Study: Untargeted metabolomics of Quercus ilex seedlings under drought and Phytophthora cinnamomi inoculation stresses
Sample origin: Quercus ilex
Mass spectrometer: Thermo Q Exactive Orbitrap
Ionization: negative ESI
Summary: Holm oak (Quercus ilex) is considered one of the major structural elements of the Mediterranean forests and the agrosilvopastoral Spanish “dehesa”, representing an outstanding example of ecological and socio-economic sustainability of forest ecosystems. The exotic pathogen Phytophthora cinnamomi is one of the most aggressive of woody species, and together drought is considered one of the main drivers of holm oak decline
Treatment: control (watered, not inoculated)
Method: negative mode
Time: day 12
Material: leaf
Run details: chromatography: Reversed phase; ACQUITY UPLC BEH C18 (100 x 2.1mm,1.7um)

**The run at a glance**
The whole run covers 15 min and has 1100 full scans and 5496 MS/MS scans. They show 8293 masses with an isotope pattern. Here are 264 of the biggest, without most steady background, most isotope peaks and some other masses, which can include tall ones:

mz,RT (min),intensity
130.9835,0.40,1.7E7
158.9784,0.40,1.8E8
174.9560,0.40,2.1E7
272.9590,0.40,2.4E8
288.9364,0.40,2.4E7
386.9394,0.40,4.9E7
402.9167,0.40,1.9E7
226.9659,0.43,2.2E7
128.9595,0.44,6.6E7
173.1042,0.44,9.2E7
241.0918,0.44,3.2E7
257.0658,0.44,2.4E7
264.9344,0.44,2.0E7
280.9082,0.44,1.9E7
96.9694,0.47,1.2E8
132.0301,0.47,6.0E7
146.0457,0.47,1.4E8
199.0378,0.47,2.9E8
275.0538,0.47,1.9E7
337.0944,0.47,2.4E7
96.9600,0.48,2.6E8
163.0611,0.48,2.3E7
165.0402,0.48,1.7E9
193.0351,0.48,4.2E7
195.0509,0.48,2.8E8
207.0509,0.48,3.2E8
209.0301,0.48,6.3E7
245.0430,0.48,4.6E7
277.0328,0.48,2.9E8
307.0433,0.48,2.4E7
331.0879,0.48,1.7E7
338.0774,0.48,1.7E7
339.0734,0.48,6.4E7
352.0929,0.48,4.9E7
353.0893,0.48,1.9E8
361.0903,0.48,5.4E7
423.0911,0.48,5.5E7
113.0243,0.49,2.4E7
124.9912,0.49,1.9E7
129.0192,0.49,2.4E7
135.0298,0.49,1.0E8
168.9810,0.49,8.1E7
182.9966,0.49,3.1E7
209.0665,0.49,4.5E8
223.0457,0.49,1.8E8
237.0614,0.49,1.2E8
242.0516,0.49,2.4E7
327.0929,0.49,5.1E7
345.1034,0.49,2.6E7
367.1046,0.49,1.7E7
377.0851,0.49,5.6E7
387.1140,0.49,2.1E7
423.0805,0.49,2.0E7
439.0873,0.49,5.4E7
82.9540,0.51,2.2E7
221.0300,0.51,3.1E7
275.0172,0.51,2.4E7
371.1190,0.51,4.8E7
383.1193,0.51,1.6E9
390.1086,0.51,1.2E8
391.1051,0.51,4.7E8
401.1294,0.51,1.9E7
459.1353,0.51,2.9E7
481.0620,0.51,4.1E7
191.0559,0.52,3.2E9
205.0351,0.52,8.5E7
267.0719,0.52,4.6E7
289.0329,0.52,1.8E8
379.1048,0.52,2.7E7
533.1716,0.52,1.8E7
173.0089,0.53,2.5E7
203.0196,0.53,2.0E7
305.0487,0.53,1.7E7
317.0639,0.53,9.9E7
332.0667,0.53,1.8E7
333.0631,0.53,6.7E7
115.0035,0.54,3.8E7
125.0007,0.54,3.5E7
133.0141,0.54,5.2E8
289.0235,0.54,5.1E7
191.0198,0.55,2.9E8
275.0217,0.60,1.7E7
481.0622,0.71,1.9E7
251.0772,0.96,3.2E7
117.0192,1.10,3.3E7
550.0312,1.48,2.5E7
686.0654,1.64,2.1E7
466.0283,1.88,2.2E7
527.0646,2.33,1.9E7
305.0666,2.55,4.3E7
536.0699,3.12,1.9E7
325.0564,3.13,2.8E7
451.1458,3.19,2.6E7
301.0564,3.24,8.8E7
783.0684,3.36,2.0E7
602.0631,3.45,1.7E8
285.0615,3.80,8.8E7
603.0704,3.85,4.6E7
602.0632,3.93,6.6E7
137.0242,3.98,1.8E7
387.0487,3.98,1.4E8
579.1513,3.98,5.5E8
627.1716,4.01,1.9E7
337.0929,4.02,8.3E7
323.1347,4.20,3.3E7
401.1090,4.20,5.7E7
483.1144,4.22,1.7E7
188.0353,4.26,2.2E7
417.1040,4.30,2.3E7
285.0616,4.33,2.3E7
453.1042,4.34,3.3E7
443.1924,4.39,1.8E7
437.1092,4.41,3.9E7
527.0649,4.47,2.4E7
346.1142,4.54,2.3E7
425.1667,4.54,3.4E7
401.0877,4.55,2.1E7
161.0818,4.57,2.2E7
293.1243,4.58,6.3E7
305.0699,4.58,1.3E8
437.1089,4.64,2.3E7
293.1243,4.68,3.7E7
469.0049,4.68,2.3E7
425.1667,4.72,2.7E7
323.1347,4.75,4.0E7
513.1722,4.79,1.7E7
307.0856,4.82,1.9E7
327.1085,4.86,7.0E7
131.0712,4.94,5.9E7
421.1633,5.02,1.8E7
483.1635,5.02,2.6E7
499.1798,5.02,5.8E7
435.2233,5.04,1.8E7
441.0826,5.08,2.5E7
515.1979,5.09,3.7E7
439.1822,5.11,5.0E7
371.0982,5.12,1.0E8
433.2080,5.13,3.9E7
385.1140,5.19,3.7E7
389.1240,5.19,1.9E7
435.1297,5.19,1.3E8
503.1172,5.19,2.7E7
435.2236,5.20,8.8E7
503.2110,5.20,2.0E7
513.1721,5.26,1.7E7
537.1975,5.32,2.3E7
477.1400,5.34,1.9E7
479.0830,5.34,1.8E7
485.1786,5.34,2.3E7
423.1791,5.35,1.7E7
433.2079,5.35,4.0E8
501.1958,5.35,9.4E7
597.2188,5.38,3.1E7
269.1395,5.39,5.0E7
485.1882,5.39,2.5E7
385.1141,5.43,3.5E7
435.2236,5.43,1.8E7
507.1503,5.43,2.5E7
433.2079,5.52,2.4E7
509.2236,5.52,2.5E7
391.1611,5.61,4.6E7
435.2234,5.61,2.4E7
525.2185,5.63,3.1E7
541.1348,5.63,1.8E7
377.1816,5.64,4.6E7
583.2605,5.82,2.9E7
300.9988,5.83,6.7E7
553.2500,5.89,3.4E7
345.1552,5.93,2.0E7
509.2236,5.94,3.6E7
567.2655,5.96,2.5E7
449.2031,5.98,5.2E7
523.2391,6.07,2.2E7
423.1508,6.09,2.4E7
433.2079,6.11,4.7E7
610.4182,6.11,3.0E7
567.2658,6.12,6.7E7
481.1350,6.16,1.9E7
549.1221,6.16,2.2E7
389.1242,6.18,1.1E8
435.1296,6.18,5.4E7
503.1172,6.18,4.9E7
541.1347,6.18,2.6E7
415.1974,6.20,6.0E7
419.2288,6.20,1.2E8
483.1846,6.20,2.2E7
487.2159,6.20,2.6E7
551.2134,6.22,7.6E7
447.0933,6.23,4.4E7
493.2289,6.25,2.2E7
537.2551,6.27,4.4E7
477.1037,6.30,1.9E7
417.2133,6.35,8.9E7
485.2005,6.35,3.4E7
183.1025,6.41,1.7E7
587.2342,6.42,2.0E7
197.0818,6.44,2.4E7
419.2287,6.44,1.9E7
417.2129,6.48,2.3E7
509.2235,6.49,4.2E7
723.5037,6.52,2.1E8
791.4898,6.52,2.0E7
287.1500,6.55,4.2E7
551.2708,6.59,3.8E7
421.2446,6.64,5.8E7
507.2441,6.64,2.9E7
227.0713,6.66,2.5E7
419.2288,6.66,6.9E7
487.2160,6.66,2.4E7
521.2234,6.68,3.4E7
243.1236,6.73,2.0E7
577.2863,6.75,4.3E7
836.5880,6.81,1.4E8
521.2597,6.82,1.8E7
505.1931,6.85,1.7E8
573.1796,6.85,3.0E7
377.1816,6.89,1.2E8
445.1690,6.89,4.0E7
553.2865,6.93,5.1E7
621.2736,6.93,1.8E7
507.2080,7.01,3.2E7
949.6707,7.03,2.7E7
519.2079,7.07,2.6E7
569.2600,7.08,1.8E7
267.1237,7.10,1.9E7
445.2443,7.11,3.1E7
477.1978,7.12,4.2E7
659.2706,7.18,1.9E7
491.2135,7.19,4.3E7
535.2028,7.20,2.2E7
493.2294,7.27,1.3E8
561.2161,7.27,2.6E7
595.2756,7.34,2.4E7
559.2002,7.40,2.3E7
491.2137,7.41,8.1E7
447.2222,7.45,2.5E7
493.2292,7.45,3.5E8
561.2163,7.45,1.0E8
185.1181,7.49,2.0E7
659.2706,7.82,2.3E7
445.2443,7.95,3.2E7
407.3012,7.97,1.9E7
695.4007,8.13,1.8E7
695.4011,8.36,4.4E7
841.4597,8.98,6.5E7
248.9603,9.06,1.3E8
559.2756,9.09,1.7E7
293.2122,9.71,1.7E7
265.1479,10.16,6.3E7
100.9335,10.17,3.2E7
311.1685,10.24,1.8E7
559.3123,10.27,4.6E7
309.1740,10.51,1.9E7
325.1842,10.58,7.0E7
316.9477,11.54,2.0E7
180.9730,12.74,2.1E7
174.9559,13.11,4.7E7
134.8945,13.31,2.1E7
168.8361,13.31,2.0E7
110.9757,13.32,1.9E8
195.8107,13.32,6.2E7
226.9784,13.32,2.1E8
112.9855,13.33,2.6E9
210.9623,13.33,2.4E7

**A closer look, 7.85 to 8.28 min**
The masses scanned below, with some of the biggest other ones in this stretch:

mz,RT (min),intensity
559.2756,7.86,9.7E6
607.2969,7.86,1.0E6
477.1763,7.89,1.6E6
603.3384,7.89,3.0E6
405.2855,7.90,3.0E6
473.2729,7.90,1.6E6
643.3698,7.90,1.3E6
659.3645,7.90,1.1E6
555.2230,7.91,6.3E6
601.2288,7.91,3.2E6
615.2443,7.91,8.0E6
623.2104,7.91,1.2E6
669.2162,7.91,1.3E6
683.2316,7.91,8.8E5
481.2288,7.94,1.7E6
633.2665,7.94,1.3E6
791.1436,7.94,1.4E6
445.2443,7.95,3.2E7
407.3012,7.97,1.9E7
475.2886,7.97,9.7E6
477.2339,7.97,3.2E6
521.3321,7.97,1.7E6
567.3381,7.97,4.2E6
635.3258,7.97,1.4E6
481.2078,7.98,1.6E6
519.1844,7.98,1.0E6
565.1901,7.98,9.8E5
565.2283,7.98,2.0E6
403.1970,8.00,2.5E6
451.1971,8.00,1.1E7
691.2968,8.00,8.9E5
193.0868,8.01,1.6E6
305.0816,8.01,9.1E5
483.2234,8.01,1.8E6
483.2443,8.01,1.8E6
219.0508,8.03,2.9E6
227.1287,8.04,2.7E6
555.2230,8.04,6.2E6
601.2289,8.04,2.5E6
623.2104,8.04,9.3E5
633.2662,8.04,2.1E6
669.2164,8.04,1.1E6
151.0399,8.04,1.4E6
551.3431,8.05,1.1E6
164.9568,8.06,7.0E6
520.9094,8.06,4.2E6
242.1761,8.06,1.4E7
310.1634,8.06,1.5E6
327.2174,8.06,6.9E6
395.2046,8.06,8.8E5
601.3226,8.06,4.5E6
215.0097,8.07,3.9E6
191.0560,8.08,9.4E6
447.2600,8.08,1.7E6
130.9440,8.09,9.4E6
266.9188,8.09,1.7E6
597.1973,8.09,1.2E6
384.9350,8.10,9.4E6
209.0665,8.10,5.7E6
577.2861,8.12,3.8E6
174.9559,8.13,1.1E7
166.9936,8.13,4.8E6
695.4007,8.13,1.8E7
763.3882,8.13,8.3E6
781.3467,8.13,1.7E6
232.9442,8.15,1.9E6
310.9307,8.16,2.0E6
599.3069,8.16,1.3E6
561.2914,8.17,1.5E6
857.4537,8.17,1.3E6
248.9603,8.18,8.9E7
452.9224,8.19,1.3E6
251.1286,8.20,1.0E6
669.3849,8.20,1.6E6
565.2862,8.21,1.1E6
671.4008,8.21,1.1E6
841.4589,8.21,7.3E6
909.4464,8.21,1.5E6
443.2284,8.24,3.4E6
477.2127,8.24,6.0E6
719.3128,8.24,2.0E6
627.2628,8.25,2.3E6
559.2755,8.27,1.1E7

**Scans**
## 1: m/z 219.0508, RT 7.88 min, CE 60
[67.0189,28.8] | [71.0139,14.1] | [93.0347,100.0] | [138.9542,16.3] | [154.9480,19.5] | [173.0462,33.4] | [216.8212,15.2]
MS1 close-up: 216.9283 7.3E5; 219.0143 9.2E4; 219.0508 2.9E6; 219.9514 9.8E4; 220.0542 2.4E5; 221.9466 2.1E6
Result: Ion formula C8H11O7-; adduct and structure open.
Peaks: 67.0189 C4H3O-; 71.0139 C3H3O2-; 93.0347 C6H5O-; 173.0462 C7H9O5-

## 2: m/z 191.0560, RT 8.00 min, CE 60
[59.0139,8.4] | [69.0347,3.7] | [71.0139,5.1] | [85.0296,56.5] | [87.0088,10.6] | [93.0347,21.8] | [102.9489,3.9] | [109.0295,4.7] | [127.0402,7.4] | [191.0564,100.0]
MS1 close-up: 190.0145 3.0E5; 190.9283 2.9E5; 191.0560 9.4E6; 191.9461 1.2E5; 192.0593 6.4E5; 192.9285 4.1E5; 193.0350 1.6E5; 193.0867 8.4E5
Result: C7H12O6, seen as [M-H]-. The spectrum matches Quinic acid, OC1(C(=O)O)CC(O)C(O)C(O)C1 (MSI level 2).
Peaks: 59.0139 C2H3O2- acetate or sugar cross-ring ion; 69.0347 C4H5O-; 71.0139 C3H3O2-; 85.0296 C4H5O2-; 87.0088 C3H3O3-; 93.0347 C6H5O-; 109.0295 C6H5O2-; 127.0402 C6H7O3-; 191.0564 C7H11O6- precursor

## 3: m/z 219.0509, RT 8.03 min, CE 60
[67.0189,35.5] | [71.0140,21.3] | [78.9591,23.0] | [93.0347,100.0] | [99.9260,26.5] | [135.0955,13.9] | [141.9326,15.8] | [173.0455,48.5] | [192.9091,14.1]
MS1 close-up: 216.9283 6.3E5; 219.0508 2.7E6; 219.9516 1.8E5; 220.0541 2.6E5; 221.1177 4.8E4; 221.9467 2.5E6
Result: Ion formula C8H11O7-; adduct and structure open.
Peaks: 67.0189 C4H3O-; 71.0140 C3H3O2-; 93.0347 C6H5O-; 173.0455 C7H9O5-

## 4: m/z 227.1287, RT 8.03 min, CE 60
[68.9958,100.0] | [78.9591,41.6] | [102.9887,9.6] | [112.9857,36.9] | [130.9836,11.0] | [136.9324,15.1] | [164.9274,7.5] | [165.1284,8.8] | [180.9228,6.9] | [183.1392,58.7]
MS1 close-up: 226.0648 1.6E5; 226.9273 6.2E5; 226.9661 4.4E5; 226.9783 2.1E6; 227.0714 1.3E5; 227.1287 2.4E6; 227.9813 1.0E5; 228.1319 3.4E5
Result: Ion C12H19O4-, likely [M-H]- of C12H20O4; structure open. Much of the strong signal is not assigned to this ion. The spectrum may be mixed.

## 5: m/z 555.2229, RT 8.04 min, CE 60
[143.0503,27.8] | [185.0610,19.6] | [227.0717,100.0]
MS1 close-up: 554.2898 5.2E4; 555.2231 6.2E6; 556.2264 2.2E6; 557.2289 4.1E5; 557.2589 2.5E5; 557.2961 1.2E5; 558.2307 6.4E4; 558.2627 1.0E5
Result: Ion formula probably C30H35O10-.
Peaks: 143.0503 C10H7O-; 185.0610 C12H9O2-; 227.0717 C14H11O3-

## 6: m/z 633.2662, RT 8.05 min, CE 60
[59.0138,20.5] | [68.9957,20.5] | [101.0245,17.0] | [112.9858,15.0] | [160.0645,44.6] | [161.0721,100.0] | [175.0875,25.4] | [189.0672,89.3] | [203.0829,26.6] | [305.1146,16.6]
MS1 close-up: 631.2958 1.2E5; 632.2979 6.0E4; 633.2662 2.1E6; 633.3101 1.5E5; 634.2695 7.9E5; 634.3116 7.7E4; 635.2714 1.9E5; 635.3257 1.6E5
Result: Fragments with one fitting formula: 101.0245 C4H5O3-, 59.0138 C2H3O2-. Formula: undetermined. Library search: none.

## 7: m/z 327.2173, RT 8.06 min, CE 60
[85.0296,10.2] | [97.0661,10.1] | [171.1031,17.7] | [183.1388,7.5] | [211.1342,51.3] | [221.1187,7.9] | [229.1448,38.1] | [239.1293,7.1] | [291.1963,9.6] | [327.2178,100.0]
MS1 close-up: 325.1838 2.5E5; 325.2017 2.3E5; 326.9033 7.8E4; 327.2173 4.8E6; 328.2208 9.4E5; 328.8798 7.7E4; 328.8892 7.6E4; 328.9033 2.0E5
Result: [M-H]- of FA 18:2;O3, C18H32O5; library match, given at the level the spectrum supports.
Peaks: 85.0296 C4H5O2-; 97.0661 C6H9O-; 171.1031 C9H15O3-; 183.1388 C11H19O2-; 211.1342 C12H19O3-; 229.1448 C12H21O4-; 239.1293 C13H19O4-; 291.1963 C18H27O3-; 327.2178 C18H31O5- precursor

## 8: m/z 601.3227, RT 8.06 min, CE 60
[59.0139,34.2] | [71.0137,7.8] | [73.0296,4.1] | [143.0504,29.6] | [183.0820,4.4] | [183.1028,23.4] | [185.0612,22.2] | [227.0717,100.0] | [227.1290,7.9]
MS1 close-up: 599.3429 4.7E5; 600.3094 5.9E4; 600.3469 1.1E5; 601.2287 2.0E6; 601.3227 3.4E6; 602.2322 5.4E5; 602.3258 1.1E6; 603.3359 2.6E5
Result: Ion formula C30H49O12-; adduct and structure open. A better scan would help confirm this.
Peaks: 59.0139 C2H3O2-; 71.0137 C3H3O2-; 73.0296 C3H5O2-; 143.0504 C10H7O-; 183.0820 C13H11O-; 183.1028 C10H15O3-; 185.0612 C12H9O2-; 227.0717 C14H11O3-; 227.1290 C12H19O4-

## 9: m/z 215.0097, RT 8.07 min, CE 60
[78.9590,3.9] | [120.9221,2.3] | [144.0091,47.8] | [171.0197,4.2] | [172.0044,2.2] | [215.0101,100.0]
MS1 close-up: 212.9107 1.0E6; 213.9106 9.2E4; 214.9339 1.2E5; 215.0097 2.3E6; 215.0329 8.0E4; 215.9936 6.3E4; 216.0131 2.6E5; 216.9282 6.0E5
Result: Ion C10H3N2O4-, likely [M-H]- of C10H4N2O4; structure open.
Chance of each structure for C10H4N2O4 [M-H]-: 49% pyrrolo[3,4-f]isoindole-1,3,5,7-tetrone, O=c1[nH]c(=O)c2cc3c(=O)[nH]c(=O)c3cc12; 11% pyrrolo[3,4-e]isoindole-1,3,6,8-tetrone, O=c1[nH]c(=O)c2c1ccc1c(=O)[nH]c(=O)c12; 4% 3,5-diiminofuro[3,4-f][2]benzofuran-1,7-dione, N=c1oc(=O)c2cc3c(=O)oc(=N)c3cc12; 36% none of these

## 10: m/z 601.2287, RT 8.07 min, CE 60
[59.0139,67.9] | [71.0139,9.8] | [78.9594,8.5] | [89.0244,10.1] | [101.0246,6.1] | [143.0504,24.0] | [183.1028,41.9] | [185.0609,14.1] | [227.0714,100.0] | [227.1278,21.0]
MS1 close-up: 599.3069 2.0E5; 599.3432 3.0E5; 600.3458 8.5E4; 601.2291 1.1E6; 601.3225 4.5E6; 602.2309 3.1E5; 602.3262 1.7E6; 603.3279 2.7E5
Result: Appears at about the same time as scan 5, and together they fit one molecule, C30H36O10, as [M-H]- there and [M+HCOO]- here. The ion is then C31H37O12-.
Peaks: 59.0139 C2H3O2-; 71.0139 C3H3O2-; 89.0244 C3H5O3-; 101.0246 C4H5O3-; 143.0504 C10H7O-; 183.1028 C10H15O3-; 185.0609 C12H9O2-; 227.0714 C14H11O3-

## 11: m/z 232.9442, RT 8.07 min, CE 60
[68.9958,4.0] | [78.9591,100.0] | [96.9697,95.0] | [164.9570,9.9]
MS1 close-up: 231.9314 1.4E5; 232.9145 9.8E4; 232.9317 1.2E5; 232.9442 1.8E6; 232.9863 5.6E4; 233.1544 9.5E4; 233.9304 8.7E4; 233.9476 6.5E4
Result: Likely inorganic or metal-containing ion.

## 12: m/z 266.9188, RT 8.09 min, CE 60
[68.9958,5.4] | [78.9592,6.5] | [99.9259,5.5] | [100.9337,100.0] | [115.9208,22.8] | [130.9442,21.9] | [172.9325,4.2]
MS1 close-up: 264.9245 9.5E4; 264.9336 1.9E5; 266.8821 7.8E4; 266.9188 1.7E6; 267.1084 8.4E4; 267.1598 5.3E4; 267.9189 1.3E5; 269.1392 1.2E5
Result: Likely inorganic or metal-containing ion.

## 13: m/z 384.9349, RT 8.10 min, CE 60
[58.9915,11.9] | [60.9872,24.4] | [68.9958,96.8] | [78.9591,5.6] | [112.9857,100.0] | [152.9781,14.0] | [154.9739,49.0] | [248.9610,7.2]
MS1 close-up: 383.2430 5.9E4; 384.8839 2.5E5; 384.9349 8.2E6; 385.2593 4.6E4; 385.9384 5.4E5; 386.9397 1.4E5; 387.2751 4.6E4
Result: Likely inorganic or metal-containing ion.

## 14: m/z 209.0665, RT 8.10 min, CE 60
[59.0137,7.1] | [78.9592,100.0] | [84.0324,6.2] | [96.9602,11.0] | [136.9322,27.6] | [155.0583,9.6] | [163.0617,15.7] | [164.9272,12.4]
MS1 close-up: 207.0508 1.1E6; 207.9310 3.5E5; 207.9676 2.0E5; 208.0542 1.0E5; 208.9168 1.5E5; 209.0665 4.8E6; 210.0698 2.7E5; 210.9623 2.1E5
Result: Ion formula probably C7H13O7-. Much of the strong signal is not assigned to this ion.

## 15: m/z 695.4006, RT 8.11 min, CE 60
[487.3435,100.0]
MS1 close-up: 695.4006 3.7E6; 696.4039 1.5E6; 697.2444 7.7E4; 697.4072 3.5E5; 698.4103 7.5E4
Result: [M+HCOO]- of C36H58O10; probably Arjunglucoside II, CC1(C)CCC2(C(=O)OC3OC(CO)C(O)C(O)C3O)CCC3(C)C(=CCC4C5(C)CC(O)C(O)C(C)(CO)C5CCC43C)C2C1 or a near isomer.
Peaks: 487.3435 C30H47O5-

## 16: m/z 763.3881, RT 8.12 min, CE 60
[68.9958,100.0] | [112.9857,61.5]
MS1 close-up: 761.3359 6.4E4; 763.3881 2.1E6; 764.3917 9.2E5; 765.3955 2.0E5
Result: Elutes with scan 15, and together they fit one molecule, C36H58O10, as [M+HCOO]- there and [M+HCOO+HCOONa]- here. The ion is then C38H60NaO14-.
Peaks: 68.9958 CH2NaO2-; 112.9857 C2H2NaO4-

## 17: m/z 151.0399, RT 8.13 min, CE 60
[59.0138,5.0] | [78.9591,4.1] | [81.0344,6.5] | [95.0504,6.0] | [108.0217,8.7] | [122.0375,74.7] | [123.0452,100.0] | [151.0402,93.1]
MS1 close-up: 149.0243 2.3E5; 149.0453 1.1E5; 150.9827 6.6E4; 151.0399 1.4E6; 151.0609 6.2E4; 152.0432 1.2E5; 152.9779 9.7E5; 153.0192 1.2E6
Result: Ion formula C8H7O3-; adduct and structure open.
Peaks: 59.0138 C2H3O2-; 81.0344 C5H5O-; 95.0504 C6H7O-; 122.0375 C7H6O2-•; 123.0452 C7H7O2-; 151.0402 C8H7O3- precursor

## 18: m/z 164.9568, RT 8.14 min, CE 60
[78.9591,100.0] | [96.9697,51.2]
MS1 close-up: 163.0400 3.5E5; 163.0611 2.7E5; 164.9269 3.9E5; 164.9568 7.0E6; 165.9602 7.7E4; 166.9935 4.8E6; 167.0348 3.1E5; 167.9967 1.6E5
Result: Tentatively dihydroxymethyl dihydrogen phosphate, O=P(O)(O)OC(O)O (CH5O6P, [M+Na-2H]-). Another ion of the same compound would help confirm this.
Peaks: 78.9591 O3P-; 96.9697 H2O4P-

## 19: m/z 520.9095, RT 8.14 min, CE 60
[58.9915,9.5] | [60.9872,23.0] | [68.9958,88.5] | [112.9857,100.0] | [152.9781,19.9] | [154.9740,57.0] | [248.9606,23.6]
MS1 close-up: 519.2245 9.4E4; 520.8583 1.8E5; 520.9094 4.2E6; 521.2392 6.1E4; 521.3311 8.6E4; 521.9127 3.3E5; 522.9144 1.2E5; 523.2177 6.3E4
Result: Likely inorganic or metal-containing ion.

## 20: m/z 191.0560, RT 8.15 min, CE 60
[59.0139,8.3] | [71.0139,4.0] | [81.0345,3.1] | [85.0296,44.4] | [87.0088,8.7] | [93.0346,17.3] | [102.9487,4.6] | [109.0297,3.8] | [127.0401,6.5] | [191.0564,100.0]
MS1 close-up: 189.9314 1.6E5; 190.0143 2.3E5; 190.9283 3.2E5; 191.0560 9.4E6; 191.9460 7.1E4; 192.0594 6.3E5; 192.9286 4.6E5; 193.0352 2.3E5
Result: Level 2: Quinic acid | C7H12O6 | [M-H]- | O=C(O)C1(O)CC(O)C(O)C(O)C1.
Peaks: 59.0139 C2H3O2- acetate or sugar cross-ring ion; 71.0139 C3H3O2-; 81.0345 C5H5O-; 85.0296 C4H5O2-; 87.0088 C3H3O3-; 93.0346 C6H5O-; 109.0297 C6H5O2-; 127.0401 C6H7O3-; 191.0564 C7H11O6- precursor

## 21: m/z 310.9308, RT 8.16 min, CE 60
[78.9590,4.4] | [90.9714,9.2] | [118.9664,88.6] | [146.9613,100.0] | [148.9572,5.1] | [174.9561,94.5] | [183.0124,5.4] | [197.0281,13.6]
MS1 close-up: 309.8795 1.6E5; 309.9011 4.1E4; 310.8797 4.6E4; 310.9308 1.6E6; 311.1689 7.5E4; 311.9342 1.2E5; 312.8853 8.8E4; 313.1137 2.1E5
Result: Likely inorganic or metal-containing ion.

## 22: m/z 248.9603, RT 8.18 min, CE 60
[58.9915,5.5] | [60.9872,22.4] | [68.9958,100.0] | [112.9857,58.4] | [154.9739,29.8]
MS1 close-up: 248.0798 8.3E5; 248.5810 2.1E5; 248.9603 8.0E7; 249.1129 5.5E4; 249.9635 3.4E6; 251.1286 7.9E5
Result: Likely inorganic or metal-containing ion.

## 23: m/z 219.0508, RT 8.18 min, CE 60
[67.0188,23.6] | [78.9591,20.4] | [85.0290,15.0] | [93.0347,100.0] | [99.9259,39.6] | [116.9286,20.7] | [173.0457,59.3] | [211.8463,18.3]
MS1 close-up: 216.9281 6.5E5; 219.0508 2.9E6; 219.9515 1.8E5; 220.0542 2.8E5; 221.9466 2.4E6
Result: Ion formula C8H11O7-; adduct and structure open. Class: Organooxygen compounds.
Peaks: 67.0188 C4H3O-; 85.0290 C4H5O2-; 93.0347 C6H5O-; 173.0457 C7H9O5-

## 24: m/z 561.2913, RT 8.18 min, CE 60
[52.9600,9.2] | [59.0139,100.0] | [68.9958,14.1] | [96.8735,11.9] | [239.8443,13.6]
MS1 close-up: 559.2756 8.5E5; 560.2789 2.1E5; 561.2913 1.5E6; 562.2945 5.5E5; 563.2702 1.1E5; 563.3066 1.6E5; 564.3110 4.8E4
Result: Ion formula probably C27H45O12-.
Peaks: 59.0139 C2H3O2-

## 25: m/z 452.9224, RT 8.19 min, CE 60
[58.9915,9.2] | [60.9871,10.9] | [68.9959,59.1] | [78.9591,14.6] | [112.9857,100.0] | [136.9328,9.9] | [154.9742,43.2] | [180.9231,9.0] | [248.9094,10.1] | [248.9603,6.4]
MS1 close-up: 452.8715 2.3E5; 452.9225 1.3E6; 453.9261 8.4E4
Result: Likely inorganic or metal-containing ion.

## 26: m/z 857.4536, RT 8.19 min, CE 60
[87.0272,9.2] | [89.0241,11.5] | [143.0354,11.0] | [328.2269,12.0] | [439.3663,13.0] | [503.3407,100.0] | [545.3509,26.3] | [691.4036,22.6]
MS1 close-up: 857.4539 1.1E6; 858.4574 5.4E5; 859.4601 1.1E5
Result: Ion C43H69O17-, likely [M+HCOO]- of C42H68O15; structure open.

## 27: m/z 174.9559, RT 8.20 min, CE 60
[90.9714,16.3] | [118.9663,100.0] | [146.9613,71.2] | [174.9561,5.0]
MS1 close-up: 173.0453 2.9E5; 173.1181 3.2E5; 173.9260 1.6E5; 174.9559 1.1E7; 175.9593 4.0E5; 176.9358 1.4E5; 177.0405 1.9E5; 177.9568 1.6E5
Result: Reads as calcium adduct ion (CaC3H3O6-).

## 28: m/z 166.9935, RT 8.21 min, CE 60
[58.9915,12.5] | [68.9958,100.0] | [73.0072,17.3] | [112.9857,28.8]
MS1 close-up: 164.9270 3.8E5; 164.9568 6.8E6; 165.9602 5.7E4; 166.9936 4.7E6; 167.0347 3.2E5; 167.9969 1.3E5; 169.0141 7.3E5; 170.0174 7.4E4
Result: Likely Hexafluoro-2-propanol, OC(C(F)(F)F)C(F)(F)F (C3H2F6O, [M-H]-).
Chance of each structure for C3H2F6O [M-H]-: 72% Hexafluoro-2-propanol, OC(C(F)(F)F)C(F)(F)F; 28% none of these
Peaks: 68.9958 CF3-

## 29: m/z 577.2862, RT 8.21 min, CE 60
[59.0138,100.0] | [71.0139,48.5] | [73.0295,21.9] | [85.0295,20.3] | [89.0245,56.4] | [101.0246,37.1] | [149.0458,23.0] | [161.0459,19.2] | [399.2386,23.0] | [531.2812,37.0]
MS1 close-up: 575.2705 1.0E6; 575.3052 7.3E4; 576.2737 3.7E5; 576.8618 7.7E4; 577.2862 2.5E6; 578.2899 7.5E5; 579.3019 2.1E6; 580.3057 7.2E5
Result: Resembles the [M+HCOO]- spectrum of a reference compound (CC12CCC(C(OC3OC(COC4OCC(O)(CO)C4O)C(O)C(O)C3O)C1)C(C)(C)O2, m/z 509.2240); the precursor differs by +C5H8. Ion C27H45O13-, neutral C26H44O11. The scaffold is a hypothesis.
Peaks: 59.0138 C2H3O2-; 71.0139 C3H3O2-; 73.0295 C3H5O2-; 85.0295 C4H5O2-; 89.0245 C3H5O3-; 101.0246 C4H5O3-; 149.0458 C5H9O5-; 161.0459 C6H9O5-; 399.2386 C21H35O7-; 531.2812 C26H43O11-

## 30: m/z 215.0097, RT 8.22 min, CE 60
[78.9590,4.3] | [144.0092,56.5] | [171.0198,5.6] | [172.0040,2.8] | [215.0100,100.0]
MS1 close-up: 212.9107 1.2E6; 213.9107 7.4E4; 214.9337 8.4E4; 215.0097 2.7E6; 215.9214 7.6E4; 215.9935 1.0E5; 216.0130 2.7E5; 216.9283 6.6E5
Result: Ion C10H3N2O4-, likely [M-H]- of C10H4N2O4; structure open.
Chance of each structure for C10H4N2O4 [M-H]-: 49% pyrrolo[3,4-f]isoindole-1,3,5,7-tetrone, O=c1[nH]c(=O)c2cc3c(=O)[nH]c(=O)c3cc12; 11% pyrrolo[3,4-e]isoindole-1,3,6,8-tetrone, O=c1[nH]c(=O)c2c1ccc1c(=O)[nH]c(=O)c12; 4% 3,5-diiminofuro[3,4-f][2]benzofuran-1,7-dione, N=c1oc(=O)c2cc3c(=O)oc(=N)c3cc12; 36% none of these

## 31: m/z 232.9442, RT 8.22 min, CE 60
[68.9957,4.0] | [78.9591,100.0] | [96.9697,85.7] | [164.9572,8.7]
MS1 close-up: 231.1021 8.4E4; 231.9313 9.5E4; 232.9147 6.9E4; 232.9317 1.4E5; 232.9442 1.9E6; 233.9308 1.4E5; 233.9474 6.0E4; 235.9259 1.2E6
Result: Likely inorganic or metal-containing ion.

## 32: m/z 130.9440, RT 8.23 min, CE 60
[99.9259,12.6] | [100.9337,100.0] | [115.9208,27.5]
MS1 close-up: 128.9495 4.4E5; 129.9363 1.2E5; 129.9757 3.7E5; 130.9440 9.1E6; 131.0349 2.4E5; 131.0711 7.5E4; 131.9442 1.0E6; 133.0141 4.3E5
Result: Likely inorganic or metal-containing ion.

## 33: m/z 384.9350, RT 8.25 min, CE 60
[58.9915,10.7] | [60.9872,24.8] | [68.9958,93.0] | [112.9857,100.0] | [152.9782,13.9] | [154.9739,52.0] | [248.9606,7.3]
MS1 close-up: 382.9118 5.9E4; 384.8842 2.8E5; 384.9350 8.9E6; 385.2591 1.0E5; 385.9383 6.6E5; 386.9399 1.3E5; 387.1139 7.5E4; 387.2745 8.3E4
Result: Likely inorganic or metal-containing ion.

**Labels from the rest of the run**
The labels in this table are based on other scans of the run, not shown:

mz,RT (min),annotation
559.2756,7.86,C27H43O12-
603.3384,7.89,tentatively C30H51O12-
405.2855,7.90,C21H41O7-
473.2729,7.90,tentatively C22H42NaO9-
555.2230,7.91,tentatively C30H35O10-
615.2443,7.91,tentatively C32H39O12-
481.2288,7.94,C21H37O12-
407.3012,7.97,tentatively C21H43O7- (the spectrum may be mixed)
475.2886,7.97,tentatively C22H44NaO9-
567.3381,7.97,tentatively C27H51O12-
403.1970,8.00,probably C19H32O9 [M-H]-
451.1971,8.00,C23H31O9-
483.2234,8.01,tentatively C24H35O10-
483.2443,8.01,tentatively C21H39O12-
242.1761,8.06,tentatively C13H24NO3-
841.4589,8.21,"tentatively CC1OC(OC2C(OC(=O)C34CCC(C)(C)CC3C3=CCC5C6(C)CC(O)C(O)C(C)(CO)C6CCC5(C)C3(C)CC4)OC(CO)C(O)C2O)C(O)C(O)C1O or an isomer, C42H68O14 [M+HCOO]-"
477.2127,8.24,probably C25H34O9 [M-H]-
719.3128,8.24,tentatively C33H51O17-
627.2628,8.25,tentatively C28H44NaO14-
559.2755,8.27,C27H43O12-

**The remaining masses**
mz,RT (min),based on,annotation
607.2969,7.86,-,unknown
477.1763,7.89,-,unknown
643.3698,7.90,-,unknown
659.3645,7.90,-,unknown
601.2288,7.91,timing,probably [M+HCOO]- of the molecule that gives 555.2230 (tentatively C30H36O10)
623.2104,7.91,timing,probably [M-H+HCOONa]- of the molecule that gives 555.2230 (tentatively C30H36O10)
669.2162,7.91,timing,probably [M+CF3COO]- of the molecule that gives 555.2230 (tentatively C30H36O10)
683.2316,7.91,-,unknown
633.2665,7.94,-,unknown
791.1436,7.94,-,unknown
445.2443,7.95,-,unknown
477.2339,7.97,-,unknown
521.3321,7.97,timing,probably [M-H]- of the molecule that gives 567.3381 (tentatively C26H50O10)
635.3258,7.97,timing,probably [M+HCOO+HCOONa]- of the molecule that gives 567.3381 (tentatively C26H50O10)
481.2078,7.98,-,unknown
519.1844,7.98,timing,probably [M-H+HCOONa]- of the molecule that gives 451.1971 (C23H32O9)
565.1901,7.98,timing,probably [M+CF3COO]- of the molecule that gives 451.1971 (C23H32O9)
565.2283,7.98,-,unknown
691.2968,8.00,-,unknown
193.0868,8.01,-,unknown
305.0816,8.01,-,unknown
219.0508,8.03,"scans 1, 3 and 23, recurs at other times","C8H11O7- (perhaps background, or a peak's tail)"
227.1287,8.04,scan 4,probably C12H20O4 [M-H]- (the spectrum may be mixed)
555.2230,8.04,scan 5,"tentatively C30H35O10-, which with 601.2289, 623.2104 and 669.2164 fits [M-H]- of C30H36O10"
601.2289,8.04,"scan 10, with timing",probably [M+HCOO]- of the molecule that gives 555.2230 (tentatively C30H36O10)
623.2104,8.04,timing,probably [M-H+HCOONa]- of the molecule that gives 555.2230 (tentatively C30H36O10)
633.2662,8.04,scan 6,unknown
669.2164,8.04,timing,probably [M+CF3COO]- of the molecule that gives 555.2230 (tentatively C30H36O10)
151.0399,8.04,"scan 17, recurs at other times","C8H7O3- (perhaps background, or a peak's tail)"
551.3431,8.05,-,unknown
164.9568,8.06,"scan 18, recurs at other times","tentatively dihydroxymethyl dihydrogen phosphate, CH5O6P [M+Na-2H]- (perhaps background, or a peak's tail)"
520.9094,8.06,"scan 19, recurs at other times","probably an inorganic or metal-containing ion (perhaps background, or a peak's tail)"
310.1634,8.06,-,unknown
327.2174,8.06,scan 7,"putatively FA 18:2;O3, C18H32O5 [M-H]-"
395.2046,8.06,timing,probably [M-H+HCOONa]- of the molecule that gives 327.2174 (putatively FA 18:2;O3)
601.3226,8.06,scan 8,probably C30H49O12-
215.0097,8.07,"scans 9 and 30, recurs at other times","probably C10H4N2O4 [M-H]- (perhaps background, or a peak's tail)"
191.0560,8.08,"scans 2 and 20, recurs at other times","putatively Quinic acid, C7H12O6 [M-H]- (perhaps background, or a peak's tail)"
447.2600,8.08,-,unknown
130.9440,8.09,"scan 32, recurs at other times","probably an inorganic or metal-containing ion (perhaps background, or a peak's tail)"
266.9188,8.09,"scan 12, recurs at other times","probably an inorganic or metal-containing ion (perhaps background, or a peak's tail)"
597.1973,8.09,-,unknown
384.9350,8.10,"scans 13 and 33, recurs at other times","probably an inorganic or metal-containing ion (perhaps background, or a peak's tail)"
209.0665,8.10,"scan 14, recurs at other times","tentatively C7H13O7- (the spectrum may be mixed) (perhaps background, or a peak's tail)"
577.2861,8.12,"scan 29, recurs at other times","probably C26H44O11 [M+HCOO]- (perhaps background, or a peak's tail)"
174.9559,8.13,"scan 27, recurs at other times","probably a calcium adduct ion (perhaps background, or a peak's tail)"
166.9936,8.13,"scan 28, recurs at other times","likely Hexafluoro-2-propanol, C3H2F6O [M-H]- (perhaps background, or a peak's tail)"
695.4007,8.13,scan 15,"likely Arjunglucoside II or an isomer, C36H58O10 [M+HCOO]-"
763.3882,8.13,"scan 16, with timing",probably [M+HCOO+HCOONa]- of the molecule that gives 695.4007 (likely Arjunglucoside II or an isomer)
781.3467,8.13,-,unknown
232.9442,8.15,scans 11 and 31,probably an inorganic or metal-containing ion
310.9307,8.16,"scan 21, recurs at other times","probably an inorganic or metal-containing ion (perhaps background, or a peak's tail)"
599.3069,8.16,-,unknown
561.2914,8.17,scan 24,tentatively C27H45O12-
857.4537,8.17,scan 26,probably C42H68O15 [M+HCOO]-
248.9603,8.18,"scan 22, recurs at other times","probably an inorganic or metal-containing ion (perhaps background, or a peak's tail)"
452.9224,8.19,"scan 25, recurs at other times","probably an inorganic or metal-containing ion (perhaps background, or a peak's tail)"
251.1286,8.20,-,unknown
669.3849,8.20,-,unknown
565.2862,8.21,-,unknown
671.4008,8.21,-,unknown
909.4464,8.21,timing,probably [M+HCOO+HCOONa]- of the molecule that gives 841.4589 (C42H68O14)
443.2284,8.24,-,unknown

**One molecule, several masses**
- At 7.91 min, 4 masses probably come from one molecule, C30H36O10: 555.2230 [M-H]-, 601.2288 [M+HCOO]-, 623.2104 [M-H+HCOONa]- and 669.2162 [M+CF3COO]-.
- At 7.97 min, 3 masses probably come from one molecule, C26H50O10: 567.3381 [M+HCOO]-, 521.3321 [M-H]- and 635.3258 [M+HCOO+HCOONa]-.
- At 8.00 min, 3 masses probably come from one molecule, C23H32O9: 451.1971 [M-H]-, 519.1844 [M-H+HCOONa]- and 565.1901 [M+CF3COO]-.
- At 8.04 min, 4 masses probably come from one molecule, C30H36O10: 555.2230 [M-H]-, 601.2289 [M+HCOO]-, 623.2104 [M-H+HCOONa]- and 669.2164 [M+CF3COO]-.
- At 8.06 min, 2 masses probably come from one molecule, putatively FA 18:2;O3 (C18H32O5): 327.2174 [M-H]- and 395.2046 [M-H+HCOONa]-.
- At 8.13 min, 2 masses probably come from one molecule, likely Arjunglucoside II or an isomer (C36H58O10): 695.4007 [M+HCOO]- and 763.3882 [M+HCOO+HCOONa]-.
- At 8.21 min, 2 masses probably come from one molecule, tentatively CC1OC(OC2C(OC(=O)C34CCC(C)(C)CC3C3=CCC5C6(C)CC(O)C(O)C(C)(CO)C6CCC5(C)C3(C)CC4)OC(CO)C(O)C2O)C(O)C(O)C1O or an isomer (C42H68O14): 841.4589 [M+HCOO]- and 909.4464 [M+HCOO+HCOONa]-.